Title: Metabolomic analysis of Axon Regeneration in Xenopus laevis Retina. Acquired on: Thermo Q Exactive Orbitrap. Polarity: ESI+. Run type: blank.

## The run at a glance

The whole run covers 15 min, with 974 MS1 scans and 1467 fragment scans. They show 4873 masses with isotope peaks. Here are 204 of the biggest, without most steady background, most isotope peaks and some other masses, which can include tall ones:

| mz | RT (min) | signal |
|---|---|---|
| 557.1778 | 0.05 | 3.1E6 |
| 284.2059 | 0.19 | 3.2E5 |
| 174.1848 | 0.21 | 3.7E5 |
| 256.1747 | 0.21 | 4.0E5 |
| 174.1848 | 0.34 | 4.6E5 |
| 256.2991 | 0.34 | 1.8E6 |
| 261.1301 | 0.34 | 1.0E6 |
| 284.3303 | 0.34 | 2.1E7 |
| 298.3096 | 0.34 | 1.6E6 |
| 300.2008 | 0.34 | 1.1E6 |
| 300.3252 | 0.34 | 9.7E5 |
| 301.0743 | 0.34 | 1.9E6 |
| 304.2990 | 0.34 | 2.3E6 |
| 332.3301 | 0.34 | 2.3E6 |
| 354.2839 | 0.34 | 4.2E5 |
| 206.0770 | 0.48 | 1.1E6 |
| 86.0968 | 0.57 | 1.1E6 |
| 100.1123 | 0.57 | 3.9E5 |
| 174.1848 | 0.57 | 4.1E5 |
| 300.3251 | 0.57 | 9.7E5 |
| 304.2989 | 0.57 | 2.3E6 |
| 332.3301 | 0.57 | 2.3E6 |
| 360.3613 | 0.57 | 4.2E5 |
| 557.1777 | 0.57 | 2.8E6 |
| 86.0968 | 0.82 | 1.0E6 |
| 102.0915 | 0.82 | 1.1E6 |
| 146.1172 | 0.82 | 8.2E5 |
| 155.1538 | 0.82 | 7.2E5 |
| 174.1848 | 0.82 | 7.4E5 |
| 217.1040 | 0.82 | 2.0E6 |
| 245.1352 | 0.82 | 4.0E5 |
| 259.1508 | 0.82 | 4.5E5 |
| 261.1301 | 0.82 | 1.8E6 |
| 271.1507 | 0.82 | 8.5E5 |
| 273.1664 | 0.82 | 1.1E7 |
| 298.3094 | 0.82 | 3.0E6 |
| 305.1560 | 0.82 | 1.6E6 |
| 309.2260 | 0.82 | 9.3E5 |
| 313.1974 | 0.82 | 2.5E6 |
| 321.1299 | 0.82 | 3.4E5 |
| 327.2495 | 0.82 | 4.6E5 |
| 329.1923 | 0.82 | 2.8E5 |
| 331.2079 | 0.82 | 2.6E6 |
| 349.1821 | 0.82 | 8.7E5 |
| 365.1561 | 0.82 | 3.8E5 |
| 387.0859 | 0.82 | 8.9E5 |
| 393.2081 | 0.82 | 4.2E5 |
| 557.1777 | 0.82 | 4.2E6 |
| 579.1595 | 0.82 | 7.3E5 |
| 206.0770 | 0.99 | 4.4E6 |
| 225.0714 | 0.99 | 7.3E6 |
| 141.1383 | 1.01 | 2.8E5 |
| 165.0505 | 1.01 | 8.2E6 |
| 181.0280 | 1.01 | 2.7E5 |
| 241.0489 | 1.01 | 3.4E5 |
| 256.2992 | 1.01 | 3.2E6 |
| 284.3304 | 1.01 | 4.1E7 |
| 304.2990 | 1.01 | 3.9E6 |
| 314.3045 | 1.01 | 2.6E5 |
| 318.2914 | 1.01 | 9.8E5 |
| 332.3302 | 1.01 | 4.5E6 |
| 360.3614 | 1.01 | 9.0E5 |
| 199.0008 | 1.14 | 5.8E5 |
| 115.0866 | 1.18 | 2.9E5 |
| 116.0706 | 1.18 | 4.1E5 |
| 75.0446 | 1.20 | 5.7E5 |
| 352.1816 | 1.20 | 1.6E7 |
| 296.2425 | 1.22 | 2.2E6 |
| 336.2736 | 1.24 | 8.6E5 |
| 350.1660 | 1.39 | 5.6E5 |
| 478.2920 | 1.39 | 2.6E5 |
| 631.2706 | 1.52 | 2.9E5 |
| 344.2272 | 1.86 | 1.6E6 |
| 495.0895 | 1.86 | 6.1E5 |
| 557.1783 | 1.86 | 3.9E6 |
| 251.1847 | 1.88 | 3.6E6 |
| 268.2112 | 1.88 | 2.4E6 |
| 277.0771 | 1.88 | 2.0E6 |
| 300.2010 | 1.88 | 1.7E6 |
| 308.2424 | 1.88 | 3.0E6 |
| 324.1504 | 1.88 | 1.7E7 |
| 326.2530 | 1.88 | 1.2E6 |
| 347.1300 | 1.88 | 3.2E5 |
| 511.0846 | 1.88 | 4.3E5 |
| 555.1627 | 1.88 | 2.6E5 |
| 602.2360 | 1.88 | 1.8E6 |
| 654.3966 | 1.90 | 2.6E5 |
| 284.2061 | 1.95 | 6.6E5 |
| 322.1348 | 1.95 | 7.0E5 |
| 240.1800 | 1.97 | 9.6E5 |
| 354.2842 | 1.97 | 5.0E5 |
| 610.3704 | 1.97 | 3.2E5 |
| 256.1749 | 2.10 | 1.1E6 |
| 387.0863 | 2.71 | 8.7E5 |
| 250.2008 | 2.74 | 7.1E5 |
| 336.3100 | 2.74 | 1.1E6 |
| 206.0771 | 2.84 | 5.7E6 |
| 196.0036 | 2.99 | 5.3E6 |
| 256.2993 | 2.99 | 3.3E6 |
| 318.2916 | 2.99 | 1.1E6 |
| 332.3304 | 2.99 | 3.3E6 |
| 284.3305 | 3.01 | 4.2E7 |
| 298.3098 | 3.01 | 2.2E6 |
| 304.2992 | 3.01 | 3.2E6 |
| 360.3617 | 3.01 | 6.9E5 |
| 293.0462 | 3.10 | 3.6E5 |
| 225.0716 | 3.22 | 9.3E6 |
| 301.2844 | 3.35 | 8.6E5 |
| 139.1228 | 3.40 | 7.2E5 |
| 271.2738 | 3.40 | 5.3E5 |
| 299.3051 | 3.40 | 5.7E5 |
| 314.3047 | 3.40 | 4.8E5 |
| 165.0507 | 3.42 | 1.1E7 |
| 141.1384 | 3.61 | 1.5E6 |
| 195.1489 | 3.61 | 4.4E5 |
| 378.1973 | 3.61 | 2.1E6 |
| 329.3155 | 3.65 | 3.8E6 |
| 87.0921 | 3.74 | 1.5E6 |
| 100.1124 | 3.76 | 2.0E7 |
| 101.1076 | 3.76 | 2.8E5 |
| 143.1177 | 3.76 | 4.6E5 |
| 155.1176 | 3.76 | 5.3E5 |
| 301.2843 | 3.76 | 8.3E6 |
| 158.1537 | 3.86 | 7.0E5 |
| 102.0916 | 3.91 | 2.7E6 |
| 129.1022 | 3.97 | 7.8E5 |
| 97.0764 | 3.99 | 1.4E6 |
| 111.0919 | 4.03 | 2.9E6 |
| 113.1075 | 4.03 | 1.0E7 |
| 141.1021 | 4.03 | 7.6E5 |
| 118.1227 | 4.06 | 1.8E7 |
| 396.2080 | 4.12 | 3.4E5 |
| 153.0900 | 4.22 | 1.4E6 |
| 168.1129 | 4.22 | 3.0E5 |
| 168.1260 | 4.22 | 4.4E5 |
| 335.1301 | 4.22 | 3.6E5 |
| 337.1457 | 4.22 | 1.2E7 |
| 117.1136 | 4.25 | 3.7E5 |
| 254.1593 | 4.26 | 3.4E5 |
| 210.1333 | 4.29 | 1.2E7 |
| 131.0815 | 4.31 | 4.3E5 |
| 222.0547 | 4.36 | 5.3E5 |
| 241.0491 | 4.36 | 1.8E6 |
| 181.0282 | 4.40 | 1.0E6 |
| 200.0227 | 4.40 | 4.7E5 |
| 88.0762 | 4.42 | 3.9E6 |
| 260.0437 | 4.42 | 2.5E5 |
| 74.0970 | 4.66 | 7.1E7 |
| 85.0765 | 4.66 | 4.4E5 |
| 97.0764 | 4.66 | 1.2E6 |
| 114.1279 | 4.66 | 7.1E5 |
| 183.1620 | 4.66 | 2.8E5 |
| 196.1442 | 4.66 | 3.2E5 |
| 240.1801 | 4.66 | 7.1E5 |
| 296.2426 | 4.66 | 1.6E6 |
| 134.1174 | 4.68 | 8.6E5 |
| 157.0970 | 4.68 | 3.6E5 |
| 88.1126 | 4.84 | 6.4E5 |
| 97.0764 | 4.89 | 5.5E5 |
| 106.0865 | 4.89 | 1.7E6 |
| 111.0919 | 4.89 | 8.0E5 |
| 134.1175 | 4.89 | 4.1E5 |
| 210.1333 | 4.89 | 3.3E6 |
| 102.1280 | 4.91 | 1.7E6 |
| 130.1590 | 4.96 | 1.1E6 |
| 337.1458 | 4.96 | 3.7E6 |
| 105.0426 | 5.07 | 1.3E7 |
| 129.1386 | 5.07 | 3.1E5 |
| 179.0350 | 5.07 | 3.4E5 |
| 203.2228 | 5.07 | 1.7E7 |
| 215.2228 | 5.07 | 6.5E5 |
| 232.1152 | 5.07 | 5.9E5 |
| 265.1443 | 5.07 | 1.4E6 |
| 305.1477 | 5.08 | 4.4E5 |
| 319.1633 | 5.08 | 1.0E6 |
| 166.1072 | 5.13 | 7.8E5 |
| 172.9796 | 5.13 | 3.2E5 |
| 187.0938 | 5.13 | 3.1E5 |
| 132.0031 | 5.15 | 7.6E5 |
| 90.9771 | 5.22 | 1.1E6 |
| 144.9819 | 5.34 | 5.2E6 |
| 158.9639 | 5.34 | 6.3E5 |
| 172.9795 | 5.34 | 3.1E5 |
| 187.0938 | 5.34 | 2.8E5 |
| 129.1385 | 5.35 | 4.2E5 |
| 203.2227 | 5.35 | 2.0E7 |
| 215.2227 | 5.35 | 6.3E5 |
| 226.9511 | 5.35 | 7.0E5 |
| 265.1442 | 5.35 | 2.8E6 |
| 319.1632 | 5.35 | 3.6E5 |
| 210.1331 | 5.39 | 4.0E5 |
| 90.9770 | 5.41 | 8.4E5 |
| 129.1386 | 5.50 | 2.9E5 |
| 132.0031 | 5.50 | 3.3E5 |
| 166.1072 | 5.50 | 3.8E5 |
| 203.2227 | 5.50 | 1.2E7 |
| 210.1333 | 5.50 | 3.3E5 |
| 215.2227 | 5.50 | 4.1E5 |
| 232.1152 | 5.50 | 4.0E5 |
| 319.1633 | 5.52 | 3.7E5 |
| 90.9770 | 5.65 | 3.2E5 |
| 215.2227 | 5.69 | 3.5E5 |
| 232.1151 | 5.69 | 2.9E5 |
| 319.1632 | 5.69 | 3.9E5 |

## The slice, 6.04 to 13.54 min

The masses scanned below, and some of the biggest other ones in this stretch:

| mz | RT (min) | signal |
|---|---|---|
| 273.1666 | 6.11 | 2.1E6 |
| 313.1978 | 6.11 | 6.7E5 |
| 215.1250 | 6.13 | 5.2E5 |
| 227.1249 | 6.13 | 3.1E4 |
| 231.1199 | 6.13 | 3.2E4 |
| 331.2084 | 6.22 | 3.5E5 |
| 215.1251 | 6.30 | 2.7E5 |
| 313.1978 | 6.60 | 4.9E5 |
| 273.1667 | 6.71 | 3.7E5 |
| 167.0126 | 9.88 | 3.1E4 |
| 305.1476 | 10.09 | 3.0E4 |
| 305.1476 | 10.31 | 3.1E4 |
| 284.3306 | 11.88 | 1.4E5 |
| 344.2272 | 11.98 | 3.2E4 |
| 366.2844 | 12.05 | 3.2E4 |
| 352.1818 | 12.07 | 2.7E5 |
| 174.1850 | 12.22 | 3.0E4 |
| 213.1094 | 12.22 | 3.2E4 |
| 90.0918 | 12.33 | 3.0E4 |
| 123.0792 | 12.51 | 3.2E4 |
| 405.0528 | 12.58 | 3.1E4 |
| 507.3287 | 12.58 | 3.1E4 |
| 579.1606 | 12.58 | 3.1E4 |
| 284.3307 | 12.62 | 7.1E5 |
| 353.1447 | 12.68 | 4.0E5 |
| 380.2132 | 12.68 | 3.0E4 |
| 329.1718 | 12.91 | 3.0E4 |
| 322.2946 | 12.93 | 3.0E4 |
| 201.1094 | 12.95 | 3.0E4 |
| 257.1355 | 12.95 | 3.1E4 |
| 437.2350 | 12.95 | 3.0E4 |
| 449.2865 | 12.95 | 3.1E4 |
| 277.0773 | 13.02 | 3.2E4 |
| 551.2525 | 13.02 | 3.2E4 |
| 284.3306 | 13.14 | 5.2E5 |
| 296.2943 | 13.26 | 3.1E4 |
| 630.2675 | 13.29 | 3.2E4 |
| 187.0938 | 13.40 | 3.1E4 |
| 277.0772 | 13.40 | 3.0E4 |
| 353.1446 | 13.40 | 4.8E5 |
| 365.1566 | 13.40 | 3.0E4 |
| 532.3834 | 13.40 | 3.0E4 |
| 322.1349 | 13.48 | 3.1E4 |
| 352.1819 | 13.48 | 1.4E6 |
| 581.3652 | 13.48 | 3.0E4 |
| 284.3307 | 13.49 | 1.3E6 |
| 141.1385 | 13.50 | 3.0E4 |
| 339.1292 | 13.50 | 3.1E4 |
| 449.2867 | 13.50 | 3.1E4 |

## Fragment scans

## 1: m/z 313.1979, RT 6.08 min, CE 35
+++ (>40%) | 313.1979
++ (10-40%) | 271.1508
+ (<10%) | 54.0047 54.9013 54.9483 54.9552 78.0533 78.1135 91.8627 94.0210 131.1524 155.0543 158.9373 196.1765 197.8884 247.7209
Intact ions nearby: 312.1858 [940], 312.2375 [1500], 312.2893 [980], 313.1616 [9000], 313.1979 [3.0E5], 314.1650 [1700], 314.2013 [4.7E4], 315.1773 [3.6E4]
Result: Best ion formula, uncertain: C15H30NaO5+. This ion alone may not settle the call.
Assigned peaks: 271.1508 C12H24NaO5+ loss of C3H6 | 313.1979 C15H30NaO5+ precursor

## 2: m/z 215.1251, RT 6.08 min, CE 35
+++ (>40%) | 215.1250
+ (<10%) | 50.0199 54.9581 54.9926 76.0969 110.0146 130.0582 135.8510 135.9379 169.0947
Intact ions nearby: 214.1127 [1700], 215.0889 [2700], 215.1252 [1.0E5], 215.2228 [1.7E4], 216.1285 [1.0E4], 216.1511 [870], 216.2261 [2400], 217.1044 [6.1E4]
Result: Best ion formula, uncertain: C9H20NaO4+. This ion alone may not settle the call.

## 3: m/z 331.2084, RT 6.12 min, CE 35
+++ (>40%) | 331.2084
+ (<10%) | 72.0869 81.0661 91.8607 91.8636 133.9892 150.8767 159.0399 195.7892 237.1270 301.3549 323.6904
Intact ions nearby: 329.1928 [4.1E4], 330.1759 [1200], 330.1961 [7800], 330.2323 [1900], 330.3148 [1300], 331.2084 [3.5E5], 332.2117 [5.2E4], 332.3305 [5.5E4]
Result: Best ion formula, uncertain: C15H32NaO6+. This ion alone may not settle the call.

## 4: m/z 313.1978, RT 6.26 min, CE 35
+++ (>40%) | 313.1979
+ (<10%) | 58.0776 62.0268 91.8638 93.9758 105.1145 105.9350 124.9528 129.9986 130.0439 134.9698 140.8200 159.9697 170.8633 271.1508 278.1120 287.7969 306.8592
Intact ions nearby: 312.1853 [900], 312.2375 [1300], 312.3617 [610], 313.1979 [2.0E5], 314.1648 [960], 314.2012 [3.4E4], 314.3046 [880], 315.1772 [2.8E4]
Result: Ion formula C15H30NaO5+; adduct and structure open. This ion alone may not settle the call.

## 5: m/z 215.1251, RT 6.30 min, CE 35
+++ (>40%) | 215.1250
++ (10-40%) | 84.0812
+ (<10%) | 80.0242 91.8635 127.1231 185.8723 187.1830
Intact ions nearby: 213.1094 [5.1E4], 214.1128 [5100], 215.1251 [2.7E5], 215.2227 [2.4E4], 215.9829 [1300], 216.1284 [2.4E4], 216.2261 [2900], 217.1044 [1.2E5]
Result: Small ions: 80.0242 C3H2N3+. No formula scored well. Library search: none.

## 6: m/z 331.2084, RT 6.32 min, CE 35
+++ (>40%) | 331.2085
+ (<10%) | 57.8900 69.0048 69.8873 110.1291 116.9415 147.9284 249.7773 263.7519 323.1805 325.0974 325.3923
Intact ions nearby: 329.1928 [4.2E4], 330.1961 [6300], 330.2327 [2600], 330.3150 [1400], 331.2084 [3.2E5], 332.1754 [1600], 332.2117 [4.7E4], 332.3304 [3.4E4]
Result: Best ion formula, uncertain: C15H32NaO6+. This ion alone may not settle the call.

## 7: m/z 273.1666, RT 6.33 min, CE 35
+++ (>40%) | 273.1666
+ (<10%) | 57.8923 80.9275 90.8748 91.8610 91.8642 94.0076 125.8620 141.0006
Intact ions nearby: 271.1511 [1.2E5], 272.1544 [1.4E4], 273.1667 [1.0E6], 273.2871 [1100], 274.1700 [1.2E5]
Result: Best ion formula, uncertain: C12H26NaO5+. This ion alone may not settle the call.

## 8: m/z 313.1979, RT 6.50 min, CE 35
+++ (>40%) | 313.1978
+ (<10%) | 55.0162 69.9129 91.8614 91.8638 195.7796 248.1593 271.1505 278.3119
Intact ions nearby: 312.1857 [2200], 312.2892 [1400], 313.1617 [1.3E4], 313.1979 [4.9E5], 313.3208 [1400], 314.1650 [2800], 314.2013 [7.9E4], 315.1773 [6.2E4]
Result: Ion formula C15H30NaO5+; adduct and structure open. This ion alone may not settle the call.

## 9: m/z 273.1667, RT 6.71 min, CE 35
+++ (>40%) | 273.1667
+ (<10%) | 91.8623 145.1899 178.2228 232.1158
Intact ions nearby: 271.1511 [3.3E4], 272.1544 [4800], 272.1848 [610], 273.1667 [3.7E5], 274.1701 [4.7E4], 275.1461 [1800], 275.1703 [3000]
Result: Ion formula C12H26NaO5+; adduct and structure open. This ion alone may not settle the call.

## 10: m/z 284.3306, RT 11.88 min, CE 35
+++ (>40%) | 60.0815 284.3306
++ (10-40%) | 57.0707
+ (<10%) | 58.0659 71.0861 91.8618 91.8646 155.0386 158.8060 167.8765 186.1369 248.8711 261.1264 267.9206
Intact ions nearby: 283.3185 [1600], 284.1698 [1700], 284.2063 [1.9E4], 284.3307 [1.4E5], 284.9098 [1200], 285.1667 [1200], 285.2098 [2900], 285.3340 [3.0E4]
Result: Ion formula C19H42N+; adduct and structure open. A better scan would help confirm this.
Assigned peaks: 57.0707 C4H9+ | 58.0659 C3H8N+ | 60.0815 C3H10N+ | 71.0861 C5H11+ | 284.3306 C19H42N+ precursor
Ranked candidates for C19H42N [M]+: cetrimonium, CCCCCCCCCCCCCCCC[N+](C)(C)C, p=0.38 | not listed, p=0.62

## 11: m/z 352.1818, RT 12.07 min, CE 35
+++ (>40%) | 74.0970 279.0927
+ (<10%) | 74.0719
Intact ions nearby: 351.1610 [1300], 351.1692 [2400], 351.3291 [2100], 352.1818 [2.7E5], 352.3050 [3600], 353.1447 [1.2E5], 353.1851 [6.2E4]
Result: Small ions: 74.0970 C4H12N+, 74.0719 C2H8N3+. No formula scored well. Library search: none.

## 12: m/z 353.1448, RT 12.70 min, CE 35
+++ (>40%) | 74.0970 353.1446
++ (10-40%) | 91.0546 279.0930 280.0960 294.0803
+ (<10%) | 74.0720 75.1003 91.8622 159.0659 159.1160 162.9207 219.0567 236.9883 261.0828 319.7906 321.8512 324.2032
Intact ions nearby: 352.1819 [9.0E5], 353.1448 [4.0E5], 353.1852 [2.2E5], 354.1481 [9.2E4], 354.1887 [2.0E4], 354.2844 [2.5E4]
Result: Small ions: 91.0546 C7H7+, 74.0970 C4H12N+. Commonly read as 91.0546 (benzyl or tropylium), though other structures fit. No formula scored well. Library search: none.

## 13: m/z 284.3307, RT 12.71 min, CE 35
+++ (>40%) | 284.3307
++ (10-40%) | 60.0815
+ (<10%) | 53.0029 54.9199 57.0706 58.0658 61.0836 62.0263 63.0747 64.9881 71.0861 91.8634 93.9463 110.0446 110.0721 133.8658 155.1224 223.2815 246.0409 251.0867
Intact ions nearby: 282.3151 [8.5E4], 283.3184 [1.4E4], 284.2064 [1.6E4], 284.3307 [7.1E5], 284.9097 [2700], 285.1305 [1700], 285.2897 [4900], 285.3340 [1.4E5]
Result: Ion formula C19H42N+; adduct and structure open. Class: Organonitrogen compounds.
Assigned peaks: 57.0706 C4H9+ | 58.0658 C3H8N+ | 60.0815 C3H10N+ | 71.0861 C5H11+ | 284.3307 C19H42N+ precursor

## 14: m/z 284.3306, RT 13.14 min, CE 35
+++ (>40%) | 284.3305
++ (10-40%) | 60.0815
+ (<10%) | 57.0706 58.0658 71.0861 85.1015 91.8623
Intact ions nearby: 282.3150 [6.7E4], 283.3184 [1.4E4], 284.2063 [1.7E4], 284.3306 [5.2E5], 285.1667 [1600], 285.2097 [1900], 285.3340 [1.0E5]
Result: C19H42N+; most likely C19H42N as [M]+. No structure assigned. Class: Organonitrogen compounds.
Assigned peaks: 57.0706 C4H9+ | 58.0658 C3H8N+ | 60.0815 C3H10N+ | 71.0861 C5H11+ | 85.1015 C6H13+ | 284.3305 C19H42N+ precursor

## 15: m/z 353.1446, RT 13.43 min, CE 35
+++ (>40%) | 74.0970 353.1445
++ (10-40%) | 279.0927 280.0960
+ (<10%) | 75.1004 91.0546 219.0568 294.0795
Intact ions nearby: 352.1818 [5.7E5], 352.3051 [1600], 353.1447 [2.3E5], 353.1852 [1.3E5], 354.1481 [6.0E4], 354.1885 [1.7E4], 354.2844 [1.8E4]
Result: Small ions: 91.0546 C7H7+, 74.0970 C4H12N+. No formula scored well. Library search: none.

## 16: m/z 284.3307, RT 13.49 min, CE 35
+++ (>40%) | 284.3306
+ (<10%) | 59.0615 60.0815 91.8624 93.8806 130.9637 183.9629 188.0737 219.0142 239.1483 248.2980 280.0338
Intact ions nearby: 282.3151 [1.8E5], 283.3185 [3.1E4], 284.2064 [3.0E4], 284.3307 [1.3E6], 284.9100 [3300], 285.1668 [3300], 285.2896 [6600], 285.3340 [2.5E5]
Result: Best ion formula, uncertain: C19H42N+.

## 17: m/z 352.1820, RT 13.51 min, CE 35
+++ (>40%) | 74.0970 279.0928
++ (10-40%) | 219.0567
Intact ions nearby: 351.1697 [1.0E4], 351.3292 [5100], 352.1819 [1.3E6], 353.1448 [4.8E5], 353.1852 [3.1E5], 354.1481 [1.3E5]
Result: Small ions: 74.0970 C4H12N+. Ranked ion formulas (unconfirmed): C21H23FN3O+ 0.26. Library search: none.

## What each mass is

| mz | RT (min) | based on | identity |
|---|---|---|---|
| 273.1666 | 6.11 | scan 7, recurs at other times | tentatively C12H26NaO5+ (perhaps background, or a peak's tail) |
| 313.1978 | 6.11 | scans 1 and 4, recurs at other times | tentatively C15H30NaO5+ (perhaps background, or a peak's tail) |
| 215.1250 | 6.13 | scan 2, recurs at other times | tentatively C9H20NaO4+ (perhaps background, or a peak's tail) |
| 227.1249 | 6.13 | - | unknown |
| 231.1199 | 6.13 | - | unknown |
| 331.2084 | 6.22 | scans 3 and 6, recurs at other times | tentatively C15H32NaO6+ (perhaps background, or a peak's tail) |
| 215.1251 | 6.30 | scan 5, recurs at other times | unknown (perhaps background, or a peak's tail) |
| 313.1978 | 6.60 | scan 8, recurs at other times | probably C15H30NaO5+ (perhaps background, or a peak's tail) |
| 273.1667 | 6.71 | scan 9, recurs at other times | probably C12H26NaO5+ (perhaps background, or a peak's tail) |
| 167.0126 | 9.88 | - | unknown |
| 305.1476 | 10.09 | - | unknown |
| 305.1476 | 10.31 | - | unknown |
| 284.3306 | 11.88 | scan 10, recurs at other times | probably C19H42N+ (perhaps background, or a peak's tail) |
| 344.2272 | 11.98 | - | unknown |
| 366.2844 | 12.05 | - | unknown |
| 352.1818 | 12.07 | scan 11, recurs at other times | unknown (perhaps background, or a peak's tail) |
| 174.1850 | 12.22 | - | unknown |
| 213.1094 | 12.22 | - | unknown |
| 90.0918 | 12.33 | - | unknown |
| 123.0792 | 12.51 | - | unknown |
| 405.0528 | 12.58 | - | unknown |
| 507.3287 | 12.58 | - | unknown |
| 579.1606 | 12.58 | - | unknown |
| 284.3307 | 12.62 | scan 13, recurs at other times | C19H42N+ (perhaps background, or a peak's tail) |
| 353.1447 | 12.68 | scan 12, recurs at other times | unknown (perhaps background, or a peak's tail) |
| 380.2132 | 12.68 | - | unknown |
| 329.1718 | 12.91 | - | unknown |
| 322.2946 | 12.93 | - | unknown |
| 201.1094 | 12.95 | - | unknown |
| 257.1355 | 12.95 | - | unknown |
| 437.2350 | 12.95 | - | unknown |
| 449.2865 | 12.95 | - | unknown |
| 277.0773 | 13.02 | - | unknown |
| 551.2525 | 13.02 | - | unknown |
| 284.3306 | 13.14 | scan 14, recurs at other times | probably C19H42N [M]+ (perhaps background, or a peak's tail) |
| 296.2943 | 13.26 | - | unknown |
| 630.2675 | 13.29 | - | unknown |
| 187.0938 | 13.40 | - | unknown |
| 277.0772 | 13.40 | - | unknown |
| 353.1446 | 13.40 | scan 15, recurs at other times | unknown (perhaps background, or a peak's tail) |
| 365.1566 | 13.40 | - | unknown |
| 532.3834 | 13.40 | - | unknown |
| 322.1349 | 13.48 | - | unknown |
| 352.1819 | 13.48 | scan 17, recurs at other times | unknown (perhaps background, or a peak's tail) |
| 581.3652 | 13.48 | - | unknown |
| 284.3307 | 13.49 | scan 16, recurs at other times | tentatively C19H42N+ (perhaps background, or a peak's tail) |
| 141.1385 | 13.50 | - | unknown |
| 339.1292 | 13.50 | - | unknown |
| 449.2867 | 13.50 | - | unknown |